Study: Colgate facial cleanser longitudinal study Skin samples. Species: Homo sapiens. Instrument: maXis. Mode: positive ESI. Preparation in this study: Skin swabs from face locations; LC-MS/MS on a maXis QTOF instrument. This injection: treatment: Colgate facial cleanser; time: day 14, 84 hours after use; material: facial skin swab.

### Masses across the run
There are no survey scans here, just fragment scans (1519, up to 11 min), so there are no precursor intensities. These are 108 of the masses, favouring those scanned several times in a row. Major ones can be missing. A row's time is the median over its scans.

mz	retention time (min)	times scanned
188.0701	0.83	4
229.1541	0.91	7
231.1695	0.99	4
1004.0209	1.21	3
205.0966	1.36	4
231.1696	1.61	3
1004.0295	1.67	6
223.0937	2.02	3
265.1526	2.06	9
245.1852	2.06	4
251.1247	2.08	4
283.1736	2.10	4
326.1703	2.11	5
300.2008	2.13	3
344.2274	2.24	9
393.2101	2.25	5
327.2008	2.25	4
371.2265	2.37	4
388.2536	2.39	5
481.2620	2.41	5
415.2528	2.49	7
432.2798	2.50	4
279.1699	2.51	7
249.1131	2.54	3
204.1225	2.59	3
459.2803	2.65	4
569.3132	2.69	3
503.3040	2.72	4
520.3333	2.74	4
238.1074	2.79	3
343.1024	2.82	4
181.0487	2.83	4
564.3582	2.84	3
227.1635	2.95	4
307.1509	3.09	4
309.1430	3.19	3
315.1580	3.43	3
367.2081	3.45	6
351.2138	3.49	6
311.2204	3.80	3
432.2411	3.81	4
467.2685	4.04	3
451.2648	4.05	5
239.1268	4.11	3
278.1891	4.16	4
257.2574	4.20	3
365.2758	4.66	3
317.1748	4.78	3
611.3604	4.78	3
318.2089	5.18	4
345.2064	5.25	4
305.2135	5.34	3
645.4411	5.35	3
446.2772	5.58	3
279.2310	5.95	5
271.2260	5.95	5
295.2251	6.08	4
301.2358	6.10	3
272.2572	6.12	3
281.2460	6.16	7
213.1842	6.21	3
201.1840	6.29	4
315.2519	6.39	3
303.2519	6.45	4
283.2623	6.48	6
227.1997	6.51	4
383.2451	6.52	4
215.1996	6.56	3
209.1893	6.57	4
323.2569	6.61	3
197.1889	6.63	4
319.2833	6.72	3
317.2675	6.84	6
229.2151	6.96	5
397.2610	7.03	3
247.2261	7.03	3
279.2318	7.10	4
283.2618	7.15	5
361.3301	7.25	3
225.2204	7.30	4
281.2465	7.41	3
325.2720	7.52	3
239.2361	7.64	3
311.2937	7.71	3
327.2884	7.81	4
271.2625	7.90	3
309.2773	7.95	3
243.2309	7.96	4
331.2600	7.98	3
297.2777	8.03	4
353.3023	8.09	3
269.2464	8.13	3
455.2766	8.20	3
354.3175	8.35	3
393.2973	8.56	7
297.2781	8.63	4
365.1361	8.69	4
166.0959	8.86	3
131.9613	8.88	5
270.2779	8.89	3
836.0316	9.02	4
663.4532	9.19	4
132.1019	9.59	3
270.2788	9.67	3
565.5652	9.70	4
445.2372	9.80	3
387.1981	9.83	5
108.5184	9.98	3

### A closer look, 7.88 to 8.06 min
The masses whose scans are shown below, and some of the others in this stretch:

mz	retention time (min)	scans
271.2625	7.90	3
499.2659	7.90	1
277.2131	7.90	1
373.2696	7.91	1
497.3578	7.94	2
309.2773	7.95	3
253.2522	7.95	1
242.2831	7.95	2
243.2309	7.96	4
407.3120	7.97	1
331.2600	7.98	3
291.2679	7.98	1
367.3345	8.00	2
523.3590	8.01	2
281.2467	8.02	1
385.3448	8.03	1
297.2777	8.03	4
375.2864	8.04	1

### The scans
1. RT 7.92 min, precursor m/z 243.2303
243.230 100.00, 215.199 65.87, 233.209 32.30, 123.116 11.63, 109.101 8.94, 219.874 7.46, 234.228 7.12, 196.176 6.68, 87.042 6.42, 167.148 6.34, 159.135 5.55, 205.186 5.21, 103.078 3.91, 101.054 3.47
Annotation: Ion formula probably C15H31O2+. This scan alone may not settle the call. (p = 0.84).
Possible structures for C15H30O2 [M+H]+ (probability): Ethyl tridecanoate, CCCCCCCCCCCCC(=O)OCC 0.19; Methyl tetradecanoate, CCCCCCCCCCCCCC(=O)OC 0.12; 6-methylheptyl heptanoate, CCCCCCC(=O)OCCCCCC(C)C 0.08; Octyl heptanoate, CCCCCCCCOC(=O)CCCCCC 0.06; none of these 0.55
Fragment ions: m/z 243.230 C15H31O2+ precursor; m/z 215.199 C13H27O2+; m/z 123.116 C9H15+; m/z 109.101 C8H13+

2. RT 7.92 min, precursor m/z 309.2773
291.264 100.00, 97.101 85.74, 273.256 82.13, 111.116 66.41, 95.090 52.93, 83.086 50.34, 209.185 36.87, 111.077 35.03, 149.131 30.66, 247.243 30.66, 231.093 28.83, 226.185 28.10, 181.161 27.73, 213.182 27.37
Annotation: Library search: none. No confident formula. Precursor loses 2 H2O to 273.256. By mass alone: 111.116 C8H15+, 97.101 C7H13+, 83.086 C6H11+.

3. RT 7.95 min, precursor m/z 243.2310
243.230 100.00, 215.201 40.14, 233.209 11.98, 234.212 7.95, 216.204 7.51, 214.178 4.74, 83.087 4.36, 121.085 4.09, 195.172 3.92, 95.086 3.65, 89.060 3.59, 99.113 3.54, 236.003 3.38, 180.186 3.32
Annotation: C15H31O2+; most likely C15H30O2 as [M+H]+. No structure assigned.

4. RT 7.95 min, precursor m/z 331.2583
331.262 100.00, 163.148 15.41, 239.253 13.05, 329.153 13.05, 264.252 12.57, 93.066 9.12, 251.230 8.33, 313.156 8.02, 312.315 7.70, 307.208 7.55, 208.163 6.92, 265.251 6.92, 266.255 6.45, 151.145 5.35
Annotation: Composition C20H36NaO2+; not identified further. Another ion of the same compound would help confirm this.

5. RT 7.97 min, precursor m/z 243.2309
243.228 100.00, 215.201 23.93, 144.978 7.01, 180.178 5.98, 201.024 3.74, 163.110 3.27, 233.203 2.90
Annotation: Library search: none. Candidate ion formulas, none certain: C15H31O2+, score 0.18. Precursor loses C2H4 to 215.201.

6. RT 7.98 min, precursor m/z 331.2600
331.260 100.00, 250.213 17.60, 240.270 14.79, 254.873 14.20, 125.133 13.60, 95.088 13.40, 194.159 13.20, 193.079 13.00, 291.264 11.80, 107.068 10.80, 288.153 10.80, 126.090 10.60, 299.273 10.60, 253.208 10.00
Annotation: Composition C20H36NaO2+; not identified further. Another ion of the same compound would help confirm this.

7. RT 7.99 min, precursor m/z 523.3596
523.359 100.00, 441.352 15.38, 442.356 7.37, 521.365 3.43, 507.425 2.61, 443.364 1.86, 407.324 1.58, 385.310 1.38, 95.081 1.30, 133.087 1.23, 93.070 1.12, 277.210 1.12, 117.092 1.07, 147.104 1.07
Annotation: Composition C28H52NaO7+; not identified further. This scan alone may not settle the call.

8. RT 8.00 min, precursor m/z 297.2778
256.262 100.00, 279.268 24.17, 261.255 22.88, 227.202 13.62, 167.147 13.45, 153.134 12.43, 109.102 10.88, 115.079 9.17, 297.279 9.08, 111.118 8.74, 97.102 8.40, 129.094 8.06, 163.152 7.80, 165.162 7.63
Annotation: C19H37O2+; most likely C19H36O2 as [M+H]+. No structure assigned. Much of the strong signal is not assigned to this ion.

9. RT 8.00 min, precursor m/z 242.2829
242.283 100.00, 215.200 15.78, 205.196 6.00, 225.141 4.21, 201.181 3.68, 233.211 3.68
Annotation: Ion formula probably C16H36N+.

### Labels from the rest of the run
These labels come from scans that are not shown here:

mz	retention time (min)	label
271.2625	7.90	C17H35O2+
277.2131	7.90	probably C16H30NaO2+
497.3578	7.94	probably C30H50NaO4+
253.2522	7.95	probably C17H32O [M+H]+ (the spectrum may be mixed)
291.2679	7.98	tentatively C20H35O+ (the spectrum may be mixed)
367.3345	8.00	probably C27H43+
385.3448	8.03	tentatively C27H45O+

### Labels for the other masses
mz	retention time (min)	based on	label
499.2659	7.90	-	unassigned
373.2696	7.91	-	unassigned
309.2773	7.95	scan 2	unassigned
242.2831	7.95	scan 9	tentatively C16H36N+
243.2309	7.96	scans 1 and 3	probably C15H30O2 [M+H]+
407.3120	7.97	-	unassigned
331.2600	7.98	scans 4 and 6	probably C20H36NaO2+
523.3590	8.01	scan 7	probably C28H52NaO7+
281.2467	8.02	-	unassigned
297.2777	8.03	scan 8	probably C19H36O2 [M+H]+ (the spectrum may be mixed)
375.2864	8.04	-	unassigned